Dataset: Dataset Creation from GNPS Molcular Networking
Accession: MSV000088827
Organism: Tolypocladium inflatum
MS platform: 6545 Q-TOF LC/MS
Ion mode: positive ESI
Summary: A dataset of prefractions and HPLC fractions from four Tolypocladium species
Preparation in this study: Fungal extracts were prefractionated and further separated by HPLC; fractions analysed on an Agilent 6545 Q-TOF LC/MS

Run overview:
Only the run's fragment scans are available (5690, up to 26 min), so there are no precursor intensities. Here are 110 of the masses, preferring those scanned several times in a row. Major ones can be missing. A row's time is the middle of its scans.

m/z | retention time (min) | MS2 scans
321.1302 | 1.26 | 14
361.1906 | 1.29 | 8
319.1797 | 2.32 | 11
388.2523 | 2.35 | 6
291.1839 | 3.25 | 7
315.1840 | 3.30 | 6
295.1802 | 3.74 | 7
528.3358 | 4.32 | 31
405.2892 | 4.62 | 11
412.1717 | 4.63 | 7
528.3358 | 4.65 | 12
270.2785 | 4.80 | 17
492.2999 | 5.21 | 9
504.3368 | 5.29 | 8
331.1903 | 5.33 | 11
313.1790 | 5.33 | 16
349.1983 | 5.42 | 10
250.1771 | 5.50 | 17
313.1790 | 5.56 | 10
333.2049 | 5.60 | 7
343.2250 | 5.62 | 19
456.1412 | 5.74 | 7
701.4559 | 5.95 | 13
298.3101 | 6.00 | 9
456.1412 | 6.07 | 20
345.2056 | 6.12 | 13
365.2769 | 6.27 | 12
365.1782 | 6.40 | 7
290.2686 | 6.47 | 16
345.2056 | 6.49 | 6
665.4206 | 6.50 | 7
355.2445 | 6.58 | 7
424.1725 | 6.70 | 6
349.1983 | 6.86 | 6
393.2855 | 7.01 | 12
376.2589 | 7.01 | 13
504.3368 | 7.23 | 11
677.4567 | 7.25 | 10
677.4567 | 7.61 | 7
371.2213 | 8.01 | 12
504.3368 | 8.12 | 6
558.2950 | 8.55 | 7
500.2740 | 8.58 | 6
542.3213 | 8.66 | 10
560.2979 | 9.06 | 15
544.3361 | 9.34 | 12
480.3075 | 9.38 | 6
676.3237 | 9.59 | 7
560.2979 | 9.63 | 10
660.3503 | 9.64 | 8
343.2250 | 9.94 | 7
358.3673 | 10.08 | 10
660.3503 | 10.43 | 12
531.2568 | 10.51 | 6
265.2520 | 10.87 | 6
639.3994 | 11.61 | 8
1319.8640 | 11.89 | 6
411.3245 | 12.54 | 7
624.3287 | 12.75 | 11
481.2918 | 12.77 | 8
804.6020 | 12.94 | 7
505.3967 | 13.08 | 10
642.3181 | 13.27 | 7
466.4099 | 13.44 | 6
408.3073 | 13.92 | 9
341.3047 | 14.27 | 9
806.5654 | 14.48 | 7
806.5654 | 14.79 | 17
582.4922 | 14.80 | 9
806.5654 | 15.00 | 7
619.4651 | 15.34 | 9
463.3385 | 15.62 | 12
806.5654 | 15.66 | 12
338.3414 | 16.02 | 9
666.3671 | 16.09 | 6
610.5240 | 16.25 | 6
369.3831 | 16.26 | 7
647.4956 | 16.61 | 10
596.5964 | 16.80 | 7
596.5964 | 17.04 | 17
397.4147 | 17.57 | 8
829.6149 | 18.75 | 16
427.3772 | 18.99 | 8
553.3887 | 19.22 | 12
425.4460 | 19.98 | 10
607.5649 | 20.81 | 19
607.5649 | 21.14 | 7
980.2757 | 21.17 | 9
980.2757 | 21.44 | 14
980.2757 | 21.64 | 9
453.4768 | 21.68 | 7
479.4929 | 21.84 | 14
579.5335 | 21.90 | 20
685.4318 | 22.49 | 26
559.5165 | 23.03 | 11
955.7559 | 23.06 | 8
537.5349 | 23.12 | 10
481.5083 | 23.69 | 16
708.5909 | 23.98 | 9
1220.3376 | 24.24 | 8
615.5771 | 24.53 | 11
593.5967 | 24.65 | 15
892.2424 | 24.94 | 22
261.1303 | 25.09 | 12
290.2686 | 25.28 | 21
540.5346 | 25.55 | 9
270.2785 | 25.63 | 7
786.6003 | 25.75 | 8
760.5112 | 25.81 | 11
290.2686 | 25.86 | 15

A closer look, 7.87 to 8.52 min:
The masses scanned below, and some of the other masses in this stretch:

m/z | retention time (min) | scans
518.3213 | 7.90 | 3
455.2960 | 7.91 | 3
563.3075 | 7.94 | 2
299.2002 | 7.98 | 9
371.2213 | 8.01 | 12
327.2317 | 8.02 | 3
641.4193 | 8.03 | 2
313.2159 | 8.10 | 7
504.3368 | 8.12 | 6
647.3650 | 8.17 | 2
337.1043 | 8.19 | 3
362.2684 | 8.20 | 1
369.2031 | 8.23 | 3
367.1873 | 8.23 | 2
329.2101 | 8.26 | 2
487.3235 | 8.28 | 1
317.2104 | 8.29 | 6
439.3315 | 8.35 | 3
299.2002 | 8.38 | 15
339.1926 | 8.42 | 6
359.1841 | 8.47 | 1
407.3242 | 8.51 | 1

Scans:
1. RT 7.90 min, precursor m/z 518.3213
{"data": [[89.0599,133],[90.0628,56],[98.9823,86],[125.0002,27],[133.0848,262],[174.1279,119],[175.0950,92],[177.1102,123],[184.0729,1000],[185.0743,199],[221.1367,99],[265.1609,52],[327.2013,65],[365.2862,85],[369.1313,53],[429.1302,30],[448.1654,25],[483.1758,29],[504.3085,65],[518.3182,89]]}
Likely formula C26H48NO7P ([M+H]+, ion C26H49NO7P+). Likely class: Glycerophospholipids. A better scan would help confirm this.
Peak formulas, by exact mass: m/z 174.1279 C12H16N+; m/z 184.0729 C5H15NO4P+; m/z 504.3085 C25H47NO7P+ (CH2 lost)

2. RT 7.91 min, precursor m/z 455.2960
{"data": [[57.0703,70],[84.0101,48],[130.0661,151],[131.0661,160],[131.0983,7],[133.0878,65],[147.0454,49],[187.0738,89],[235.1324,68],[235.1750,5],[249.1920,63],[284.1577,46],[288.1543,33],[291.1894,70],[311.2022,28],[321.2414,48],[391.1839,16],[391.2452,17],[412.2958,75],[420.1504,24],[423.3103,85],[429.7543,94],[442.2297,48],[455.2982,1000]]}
Small ions: 130.0661 C9H8N+, 57.0703 C4H9+. Possible markers: 130.0661 (indole methylene).

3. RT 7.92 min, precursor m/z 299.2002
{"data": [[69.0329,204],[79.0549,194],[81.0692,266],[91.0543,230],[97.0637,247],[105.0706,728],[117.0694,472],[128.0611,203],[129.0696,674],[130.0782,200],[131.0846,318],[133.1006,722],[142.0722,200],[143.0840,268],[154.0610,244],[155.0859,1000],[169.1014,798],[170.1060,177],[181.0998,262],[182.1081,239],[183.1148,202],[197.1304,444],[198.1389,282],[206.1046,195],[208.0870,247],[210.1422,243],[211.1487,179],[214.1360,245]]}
Ion formula C20H27O2+; adduct and structure open.
Peak formulas, by exact mass: m/z 69.0329 C4H5O+; m/z 79.0549 C6H7+; m/z 81.0692 C6H9+; m/z 91.0543 C7H7+; m/z 105.0706 C8H9+; m/z 117.0694 C9H9+; m/z 129.0696 C10H9+; m/z 130.0782 C10H10+•; m/z 133.1006 C10H13+; m/z 155.0859 C12H11+; m/z 169.1014 C13H13+; m/z 211.1487 C16H19+ (C4H8O2 lost); m/z 214.1360 C15H18O+•

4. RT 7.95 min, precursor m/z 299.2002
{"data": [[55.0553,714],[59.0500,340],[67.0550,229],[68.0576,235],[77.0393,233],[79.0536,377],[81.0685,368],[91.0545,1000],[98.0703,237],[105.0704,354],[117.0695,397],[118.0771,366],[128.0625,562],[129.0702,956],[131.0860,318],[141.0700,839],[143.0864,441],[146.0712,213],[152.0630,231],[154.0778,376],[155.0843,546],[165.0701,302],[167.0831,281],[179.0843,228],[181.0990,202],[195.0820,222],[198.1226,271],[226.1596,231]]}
Ion formula C20H27O2+; adduct and structure open.
Peak formulas, by exact mass: m/z 55.0553 C4H7+; m/z 59.0500 C3H7O+; m/z 67.0550 C5H7+; m/z 77.0393 C6H5+; m/z 79.0536 C6H7+; m/z 91.0545 C7H7+; m/z 105.0704 C8H9+; m/z 117.0695 C9H9+; m/z 118.0771 C9H10+•; m/z 128.0625 C10H8+•; m/z 129.0702 C10H9+; m/z 131.0860 C10H11+; m/z 141.0700 C11H9+; m/z 143.0864 C11H11+; m/z 152.0630 C12H8+•; m/z 154.0778 C12H10+•

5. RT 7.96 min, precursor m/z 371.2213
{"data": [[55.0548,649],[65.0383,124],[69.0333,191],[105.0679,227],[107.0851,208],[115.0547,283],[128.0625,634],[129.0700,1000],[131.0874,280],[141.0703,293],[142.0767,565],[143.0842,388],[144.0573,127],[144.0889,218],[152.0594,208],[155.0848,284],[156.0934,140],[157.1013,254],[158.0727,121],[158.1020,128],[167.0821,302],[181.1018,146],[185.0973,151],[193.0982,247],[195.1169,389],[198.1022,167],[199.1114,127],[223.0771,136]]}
Ion formula C23H31O4+; adduct and structure open.
Peak formulas, by exact mass: m/z 55.0548 C4H7+; m/z 65.0383 C5H5+; m/z 69.0333 C4H5O+; m/z 107.0851 C8H11+; m/z 115.0547 C9H7+; m/z 128.0625 C10H8+•; m/z 129.0700 C10H9+; m/z 141.0703 C11H9+; m/z 144.0573 C10H8O+•; m/z 156.0934 C12H12+•; m/z 157.1013 C12H13+; m/z 158.0727 C11H10O+•; m/z 181.1018 C14H13+; m/z 185.0973 C13H13O+; m/z 195.1169 C15H15+; m/z 199.1114 C14H15O+

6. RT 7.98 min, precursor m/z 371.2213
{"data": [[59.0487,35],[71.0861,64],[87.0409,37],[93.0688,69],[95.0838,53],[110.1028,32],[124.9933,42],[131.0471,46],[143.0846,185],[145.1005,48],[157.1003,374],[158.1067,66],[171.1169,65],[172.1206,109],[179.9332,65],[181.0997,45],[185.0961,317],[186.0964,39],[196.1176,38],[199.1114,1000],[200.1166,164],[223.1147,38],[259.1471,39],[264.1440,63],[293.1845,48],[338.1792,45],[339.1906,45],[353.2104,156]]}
Ion formula C23H31O4+; adduct and structure open.
Peak formulas, by exact mass: m/z 71.0861 C5H11+; m/z 145.1005 C11H13+; m/z 171.1169 C13H15+; m/z 185.0961 C13H13O+; m/z 199.1114 C14H15O+; m/z 353.2104 C23H29O3+ (H2O lost)

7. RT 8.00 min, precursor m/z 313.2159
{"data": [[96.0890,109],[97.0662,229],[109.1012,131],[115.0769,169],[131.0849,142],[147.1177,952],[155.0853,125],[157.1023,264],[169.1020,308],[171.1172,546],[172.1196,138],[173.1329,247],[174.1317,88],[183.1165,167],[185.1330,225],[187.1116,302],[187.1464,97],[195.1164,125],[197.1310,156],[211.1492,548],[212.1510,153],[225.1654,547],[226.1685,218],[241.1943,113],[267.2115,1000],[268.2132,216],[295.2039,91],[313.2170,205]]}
Ion formula C21H29O2+; adduct and structure open. Likely class: Prenol lipids.
Peak formulas, by exact mass: m/z 109.1012 C8H13+; m/z 131.0849 C10H11+; m/z 147.1177 C11H15+; m/z 155.0853 C12H11+; m/z 157.1023 C12H13+; m/z 169.1020 C13H13+; m/z 171.1172 C13H15+; m/z 173.1329 C13H17+; m/z 183.1165 C14H15+; m/z 185.1330 C14H17+; m/z 187.1116 C13H15O+; m/z 195.1164 C15H15+; m/z 211.1492 C16H19+; m/z 267.2115 C20H27+ (CH2O2 lost); m/z 313.2170 C21H29O2+ precursor

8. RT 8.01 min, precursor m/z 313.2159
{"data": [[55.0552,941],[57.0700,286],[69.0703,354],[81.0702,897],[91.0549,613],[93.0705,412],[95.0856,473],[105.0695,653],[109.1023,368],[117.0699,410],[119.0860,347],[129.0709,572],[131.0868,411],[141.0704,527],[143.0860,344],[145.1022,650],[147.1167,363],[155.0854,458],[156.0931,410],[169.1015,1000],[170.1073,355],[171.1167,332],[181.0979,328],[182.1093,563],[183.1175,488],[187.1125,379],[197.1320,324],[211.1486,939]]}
Ion formula C21H29O2+; adduct and structure open.
Peak formulas, by exact mass: m/z 55.0552 C4H7+; m/z 57.0700 C4H9+; m/z 69.0703 C5H9+; m/z 81.0702 C6H9+; m/z 91.0549 C7H7+; m/z 93.0705 C7H9+; m/z 95.0856 C7H11+; m/z 105.0695 C8H9+; m/z 109.1023 C8H13+; m/z 117.0699 C9H9+; m/z 119.0860 C9H11+; m/z 129.0709 C10H9+; m/z 141.0704 C11H9+; m/z 143.0860 C11H11+; m/z 145.1022 C11H13+; m/z 147.1167 C11H15+; m/z 155.0854 C12H11+; m/z 156.0931 C12H12+•; m/z 169.1015 C13H13+; m/z 171.1167 C13H15+; m/z 182.1093 C14H14+•; m/z 183.1175 C14H15+; m/z 187.1125 C13H15O+; m/z 197.1320 C15H17+; m/z 211.1486 C16H19+

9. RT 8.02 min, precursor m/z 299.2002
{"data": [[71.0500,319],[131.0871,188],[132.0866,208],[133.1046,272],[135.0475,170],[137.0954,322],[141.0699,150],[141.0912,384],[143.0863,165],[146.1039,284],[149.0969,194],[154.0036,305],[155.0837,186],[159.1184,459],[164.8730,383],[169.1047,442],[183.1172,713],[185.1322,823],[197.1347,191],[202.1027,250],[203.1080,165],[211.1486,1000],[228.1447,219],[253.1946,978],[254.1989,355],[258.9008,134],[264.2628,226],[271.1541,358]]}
Ion formula C20H27O2+; adduct and structure open. Likely class: Prenol lipids.
Peak formulas, by exact mass: m/z 71.0500 C4H7O+; m/z 137.0954 C9H13O+; m/z 141.0699 C11H9+; m/z 141.0912 C8H13O2+; m/z 143.0863 C11H11+; m/z 149.0969 C10H13O+; m/z 183.1172 C14H15+; m/z 185.1322 C14H17+; m/z 203.1080 C13H15O2+ (C7H12 lost); m/z 211.1486 C16H19+ (C4H8O2 lost); m/z 253.1946 C19H25+ (CH2O2 lost)
Ranked candidates: 0.15 CC(C)c1ccc2c(c1)C(O)CC1C(C)(C(=O)O)CCCC21C as [M+H-H2O]+; 0.06 Triptobenzene D, CC1=C(C(=O)O)CCC2(C)c3ccc(C(C)C)cc3CCC12 as [M+H]+; 0.79 something else

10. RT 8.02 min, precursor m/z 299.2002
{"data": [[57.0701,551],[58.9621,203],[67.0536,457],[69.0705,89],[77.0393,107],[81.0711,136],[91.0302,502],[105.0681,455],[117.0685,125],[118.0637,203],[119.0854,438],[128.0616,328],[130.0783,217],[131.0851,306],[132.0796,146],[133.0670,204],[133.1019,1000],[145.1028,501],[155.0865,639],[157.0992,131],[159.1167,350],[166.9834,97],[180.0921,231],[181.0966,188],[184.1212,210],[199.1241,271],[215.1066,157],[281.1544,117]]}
Ion formula C20H27O2+; adduct and structure open.
Peak formulas, by exact mass: m/z 57.0701 C4H9+; m/z 67.0536 C5H7+; m/z 69.0705 C5H9+; m/z 77.0393 C6H5+; m/z 119.0854 C9H11+; m/z 128.0616 C10H8+•; m/z 130.0783 C10H10+•; m/z 131.0851 C10H11+; m/z 133.1019 C10H13+; m/z 155.0865 C12H11+; m/z 159.1167 C12H15+; m/z 215.1066 C14H15O2+ (C6H12 lost)

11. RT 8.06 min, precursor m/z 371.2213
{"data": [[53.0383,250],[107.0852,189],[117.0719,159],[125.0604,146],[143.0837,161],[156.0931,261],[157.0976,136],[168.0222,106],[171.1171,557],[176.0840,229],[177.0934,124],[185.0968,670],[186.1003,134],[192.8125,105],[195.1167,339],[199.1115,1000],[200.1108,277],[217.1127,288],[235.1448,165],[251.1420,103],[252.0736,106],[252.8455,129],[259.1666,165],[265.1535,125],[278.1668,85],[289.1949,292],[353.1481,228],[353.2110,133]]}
Ion formula C23H31O4+; adduct and structure open.
Peak formulas, by exact mass: m/z 53.0383 C4H5+; m/z 107.0852 C8H11+; m/z 125.0604 C7H9O2+; m/z 156.0931 C12H12+•; m/z 171.1171 C13H15+; m/z 176.0840 C11H12O2+•; m/z 185.0968 C13H13O+; m/z 195.1167 C15H15+; m/z 199.1115 C14H15O+; m/z 289.1949 C22H25+; m/z 353.2110 C23H29O3+ (H2O lost)

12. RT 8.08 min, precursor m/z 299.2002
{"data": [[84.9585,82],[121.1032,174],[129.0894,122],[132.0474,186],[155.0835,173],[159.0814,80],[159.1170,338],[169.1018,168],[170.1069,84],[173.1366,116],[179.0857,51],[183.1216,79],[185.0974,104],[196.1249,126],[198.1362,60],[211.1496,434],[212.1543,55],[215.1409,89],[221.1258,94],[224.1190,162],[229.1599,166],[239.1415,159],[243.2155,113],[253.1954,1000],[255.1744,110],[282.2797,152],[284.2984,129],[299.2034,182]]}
Ion formula C20H27O2+; adduct and structure open. Likely class: Prenol lipids.
Peak formulas, by exact mass: m/z 159.0814 C11H11O+; m/z 159.1170 C12H15+; m/z 169.1018 C13H13+; m/z 185.0974 C13H13O+; m/z 196.1249 C15H16+•; m/z 211.1496 C16H19+ (C4H8O2 lost); m/z 229.1599 C16H21O+ (C4H6O lost); m/z 253.1954 C19H25+ (CH2O2 lost); m/z 255.1744 C18H23O+ (C2H4O lost); m/z 299.2034 C20H27O2+ precursor
Ranked candidates: 0.13 CC(C)c1ccc2c(c1)C(O)CC1C(C)(C(=O)O)CCCC21C as [M+H-H2O]+; 0.07 CC(C)c1ccc2c(c1)CC1OC(=O)C3(C)CCCC2(C)C13 as [M+H]+; 0.03 CC(C)c1ccc2c(c1)CCC1C(C)(C(=O)O)CCC(O)C21C as [M+H-H2O]+; 0.77 something else

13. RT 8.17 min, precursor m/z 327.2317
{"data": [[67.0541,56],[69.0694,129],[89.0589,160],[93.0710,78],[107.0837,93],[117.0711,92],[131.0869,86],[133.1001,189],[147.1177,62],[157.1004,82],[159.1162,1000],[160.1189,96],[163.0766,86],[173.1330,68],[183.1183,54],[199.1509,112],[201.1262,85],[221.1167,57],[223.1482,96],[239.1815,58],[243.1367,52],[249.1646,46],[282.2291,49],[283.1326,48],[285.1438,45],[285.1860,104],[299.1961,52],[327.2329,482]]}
Tentative composition C22H31O2+.
Peak formulas, by exact mass: m/z 67.0541 C5H7+; m/z 69.0694 C5H9+; m/z 93.0710 C7H9+; m/z 147.1177 C11H15+; m/z 159.1162 C12H15+; m/z 163.0766 C10H11O2+; m/z 173.1330 C13H17+; m/z 223.1482 C17H19+; m/z 249.1646 C19H21+; m/z 285.1860 C19H25O2+ (C3H6 lost); m/z 327.2329 C22H31O2+ precursor

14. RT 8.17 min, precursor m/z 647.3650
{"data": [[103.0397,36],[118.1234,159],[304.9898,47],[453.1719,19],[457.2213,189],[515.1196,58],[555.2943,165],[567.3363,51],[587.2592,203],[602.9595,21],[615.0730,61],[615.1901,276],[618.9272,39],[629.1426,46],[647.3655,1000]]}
Small ions: 118.1234 C6H16NO+, 103.0397 C4H7O3+.

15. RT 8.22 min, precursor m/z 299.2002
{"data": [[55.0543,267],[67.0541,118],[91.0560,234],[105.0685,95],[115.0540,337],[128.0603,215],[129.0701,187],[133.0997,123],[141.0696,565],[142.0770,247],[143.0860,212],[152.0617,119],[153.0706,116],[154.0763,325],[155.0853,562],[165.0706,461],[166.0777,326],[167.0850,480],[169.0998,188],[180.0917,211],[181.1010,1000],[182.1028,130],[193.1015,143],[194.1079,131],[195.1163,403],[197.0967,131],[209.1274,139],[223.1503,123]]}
Ion formula C20H27O2+; adduct and structure open.
Peak formulas, by exact mass: m/z 55.0543 C4H7+; m/z 67.0541 C5H7+; m/z 115.0540 C9H7+; m/z 129.0701 C10H9+; m/z 141.0696 C11H9+; m/z 143.0860 C11H11+; m/z 152.0617 C12H8+•; m/z 153.0706 C12H9+; m/z 155.0853 C12H11+; m/z 166.0777 C13H10+•; m/z 167.0850 C13H11+; m/z 181.1010 C14H13+; m/z 195.1163 C15H15+; m/z 197.0967 C14H13O+

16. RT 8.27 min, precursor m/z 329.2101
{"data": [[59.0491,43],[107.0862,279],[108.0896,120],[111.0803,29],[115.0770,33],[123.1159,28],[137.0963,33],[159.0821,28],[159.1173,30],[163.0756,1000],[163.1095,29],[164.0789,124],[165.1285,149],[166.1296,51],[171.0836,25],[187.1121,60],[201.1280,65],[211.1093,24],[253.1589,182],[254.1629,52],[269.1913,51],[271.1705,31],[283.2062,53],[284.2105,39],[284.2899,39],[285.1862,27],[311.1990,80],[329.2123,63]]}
Ion formula C21H29O3+; adduct and structure open.
Peak formulas, by exact mass: m/z 59.0491 C3H7O+; m/z 107.0862 C8H11+; m/z 163.0756 C10H11O2+; m/z 165.1285 C11H17O+; m/z 187.1121 C13H15O+; m/z 201.1280 C14H17O+; m/z 253.1589 C18H21O+ (C3H8O2 lost); m/z 269.1913 C19H25O+ (C2H4O2 lost); m/z 283.2062 C20H27O+ (CH2O2 lost); m/z 329.2123 C21H29O3+ precursor

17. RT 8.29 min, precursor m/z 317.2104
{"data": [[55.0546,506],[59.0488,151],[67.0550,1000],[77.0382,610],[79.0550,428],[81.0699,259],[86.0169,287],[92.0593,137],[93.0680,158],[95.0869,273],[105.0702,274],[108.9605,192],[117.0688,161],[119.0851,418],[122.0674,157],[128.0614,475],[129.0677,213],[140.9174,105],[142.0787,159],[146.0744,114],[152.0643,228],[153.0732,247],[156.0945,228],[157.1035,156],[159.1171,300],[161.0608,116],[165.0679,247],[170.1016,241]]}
Ion formula C20H29O3+; adduct and structure open.
Peak formulas, by exact mass: m/z 55.0546 C4H7+; m/z 59.0488 C3H7O+; m/z 67.0550 C5H7+; m/z 77.0382 C6H5+; m/z 79.0550 C6H7+; m/z 81.0699 C6H9+; m/z 105.0702 C8H9+; m/z 119.0851 C9H11+; m/z 128.0614 C10H8+•; m/z 142.0787 C11H10+•; m/z 156.0945 C12H12+•; m/z 159.1171 C12H15+; m/z 161.0608 C10H9O2+
Ranked candidates: 0.09 PGI2, CCCCCC(O)C=CC1C(O)CC2OC(=CCCCC(=O)O)CC21 as [M+H-2H2O]+; 0.03 15-deoxy-PGJ2, CCCCCC=CC=C1C(=O)C=CC1CC=CCCCC(=O)O as [M+H]+; 0.03 PGD2 (LMFA03010004), CCCCCC(O)C=CC1C(=O)CC(O)C1CC=CCCCC(=O)O as [M+H-2H2O]+; 0.85 something else

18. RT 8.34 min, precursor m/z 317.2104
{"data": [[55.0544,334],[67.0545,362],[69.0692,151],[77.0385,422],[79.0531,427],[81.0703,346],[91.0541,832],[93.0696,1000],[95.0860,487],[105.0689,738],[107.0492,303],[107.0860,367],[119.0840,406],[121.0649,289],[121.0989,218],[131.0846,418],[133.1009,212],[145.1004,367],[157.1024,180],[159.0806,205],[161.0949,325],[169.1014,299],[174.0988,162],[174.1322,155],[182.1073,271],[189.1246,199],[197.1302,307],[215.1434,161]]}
Ion formula C20H29O3+; adduct and structure open.
Peak formulas, by exact mass: m/z 55.0544 C4H7+; m/z 67.0545 C5H7+; m/z 69.0692 C5H9+; m/z 77.0385 C6H5+; m/z 81.0703 C6H9+; m/z 91.0541 C7H7+; m/z 93.0696 C7H9+; m/z 95.0860 C7H11+; m/z 107.0492 C7H7O+; m/z 107.0860 C8H11+; m/z 121.0649 C8H9O+; m/z 133.1009 C10H13+; m/z 157.1024 C12H13+; m/z 159.0806 C11H11O+; m/z 169.1014 C13H13+; m/z 215.1434 C15H19O+

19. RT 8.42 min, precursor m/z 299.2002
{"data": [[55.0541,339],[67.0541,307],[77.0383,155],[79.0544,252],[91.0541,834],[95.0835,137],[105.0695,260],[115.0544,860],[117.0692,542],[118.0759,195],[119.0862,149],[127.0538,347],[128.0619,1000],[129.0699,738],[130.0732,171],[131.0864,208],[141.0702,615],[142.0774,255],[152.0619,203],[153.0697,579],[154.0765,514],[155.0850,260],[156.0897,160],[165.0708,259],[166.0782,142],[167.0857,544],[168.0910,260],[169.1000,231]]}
Ion formula C20H27O2+; adduct and structure open.
Peak formulas, by exact mass: m/z 55.0541 C4H7+; m/z 67.0541 C5H7+; m/z 77.0383 C6H5+; m/z 79.0544 C6H7+; m/z 91.0541 C7H7+; m/z 105.0695 C8H9+; m/z 115.0544 C9H7+; m/z 117.0692 C9H9+; m/z 119.0862 C9H11+; m/z 127.0538 C10H7+; m/z 128.0619 C10H8+•; m/z 129.0699 C10H9+; m/z 131.0864 C10H11+; m/z 141.0702 C11H9+; m/z 142.0774 C11H10+•; m/z 152.0619 C12H8+•; m/z 153.0697 C12H9+; m/z 155.0850 C12H11+; m/z 166.0782 C13H10+•; m/z 167.0857 C13H11+

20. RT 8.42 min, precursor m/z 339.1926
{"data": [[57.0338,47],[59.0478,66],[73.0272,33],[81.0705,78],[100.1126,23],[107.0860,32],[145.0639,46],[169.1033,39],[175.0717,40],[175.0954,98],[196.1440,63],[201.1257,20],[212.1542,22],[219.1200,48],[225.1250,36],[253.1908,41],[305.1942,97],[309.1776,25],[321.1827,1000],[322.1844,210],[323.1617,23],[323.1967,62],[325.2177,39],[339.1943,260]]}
Likely formula C20H28O3 ([M+Na]+, ion C20H28NaO3+).
Peak formulas, by exact mass: m/z 57.0338 C3H5O+; m/z 81.0705 C6H9+; m/z 321.1827 C20H26NaO2+ (H2O lost); m/z 339.1943 C20H28NaO3+ precursor
Ranked candidates for C20H28O3 [M+Na]+: 0.06 CC(C)c1ccc2c(c1)C(O)CC1C(C)(C(=O)O)CCCC21C; 0.04 CC(C)(O)c1ccc2c(c1)CCC1C(C)(C(=O)O)CCCC21C; 0.90 something else

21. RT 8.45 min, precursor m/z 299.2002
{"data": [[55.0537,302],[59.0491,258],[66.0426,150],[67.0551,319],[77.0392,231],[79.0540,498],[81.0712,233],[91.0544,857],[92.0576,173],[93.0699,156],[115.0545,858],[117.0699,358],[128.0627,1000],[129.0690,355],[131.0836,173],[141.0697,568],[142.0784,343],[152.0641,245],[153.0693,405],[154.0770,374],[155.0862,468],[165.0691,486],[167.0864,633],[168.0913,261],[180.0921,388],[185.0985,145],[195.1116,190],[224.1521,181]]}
Ion formula C20H27O2+; adduct and structure open.
Peak formulas, by exact mass: m/z 55.0537 C4H7+; m/z 59.0491 C3H7O+; m/z 67.0551 C5H7+; m/z 77.0392 C6H5+; m/z 79.0540 C6H7+; m/z 91.0544 C7H7+; m/z 93.0699 C7H9+; m/z 115.0545 C9H7+; m/z 117.0699 C9H9+; m/z 128.0627 C10H8+•; m/z 141.0697 C11H9+; m/z 142.0784 C11H10+•; m/z 153.0693 C12H9+; m/z 155.0862 C12H11+; m/z 167.0864 C13H11+

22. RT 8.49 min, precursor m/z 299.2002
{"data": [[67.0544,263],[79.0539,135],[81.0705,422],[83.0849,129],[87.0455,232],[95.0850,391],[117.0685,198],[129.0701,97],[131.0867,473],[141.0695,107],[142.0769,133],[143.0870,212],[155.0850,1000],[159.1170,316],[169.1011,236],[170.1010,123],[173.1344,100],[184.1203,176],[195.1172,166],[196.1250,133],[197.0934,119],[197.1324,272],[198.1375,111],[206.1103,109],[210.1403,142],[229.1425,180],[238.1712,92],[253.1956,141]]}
Ion formula C20H27O2+; adduct and structure open.
Peak formulas, by exact mass: m/z 67.0544 C5H7+; m/z 79.0539 C6H7+; m/z 81.0705 C6H9+; m/z 83.0849 C6H11+; m/z 95.0850 C7H11+; m/z 129.0701 C10H9+; m/z 131.0867 C10H11+; m/z 141.0695 C11H9+; m/z 155.0850 C12H11+; m/z 159.1170 C12H15+; m/z 169.1011 C13H13+; m/z 195.1172 C15H15+; m/z 196.1250 C15H16+•; m/z 197.1324 C15H17+; m/z 210.1403 C16H18+•; m/z 253.1956 C19H25+ (CH2O2 lost)

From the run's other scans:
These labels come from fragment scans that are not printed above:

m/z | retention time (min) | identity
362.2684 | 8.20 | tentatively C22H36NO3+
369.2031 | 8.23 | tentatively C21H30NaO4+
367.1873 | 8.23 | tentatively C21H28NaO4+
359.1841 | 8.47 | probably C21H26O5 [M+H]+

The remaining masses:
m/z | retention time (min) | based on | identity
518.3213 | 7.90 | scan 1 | probably C26H48NO7P [M+H]+
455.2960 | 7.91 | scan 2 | unknown
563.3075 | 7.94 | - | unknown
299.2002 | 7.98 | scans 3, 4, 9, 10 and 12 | C20H27O2+
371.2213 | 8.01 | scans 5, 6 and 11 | C23H31O4+
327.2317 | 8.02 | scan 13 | tentatively C22H31O2+
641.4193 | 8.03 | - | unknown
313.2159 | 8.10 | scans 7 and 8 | C21H29O2+
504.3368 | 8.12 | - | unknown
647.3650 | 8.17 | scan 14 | unknown
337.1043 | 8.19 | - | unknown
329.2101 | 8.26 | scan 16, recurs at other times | C21H29O3+ (perhaps background, or a peak's tail)
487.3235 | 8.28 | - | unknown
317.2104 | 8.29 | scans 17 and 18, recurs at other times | C20H29O3+ (perhaps background, or a peak's tail)
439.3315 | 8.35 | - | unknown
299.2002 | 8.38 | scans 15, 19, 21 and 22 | C20H27O2+
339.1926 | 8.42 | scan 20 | probably C20H28O3 [M+Na]+
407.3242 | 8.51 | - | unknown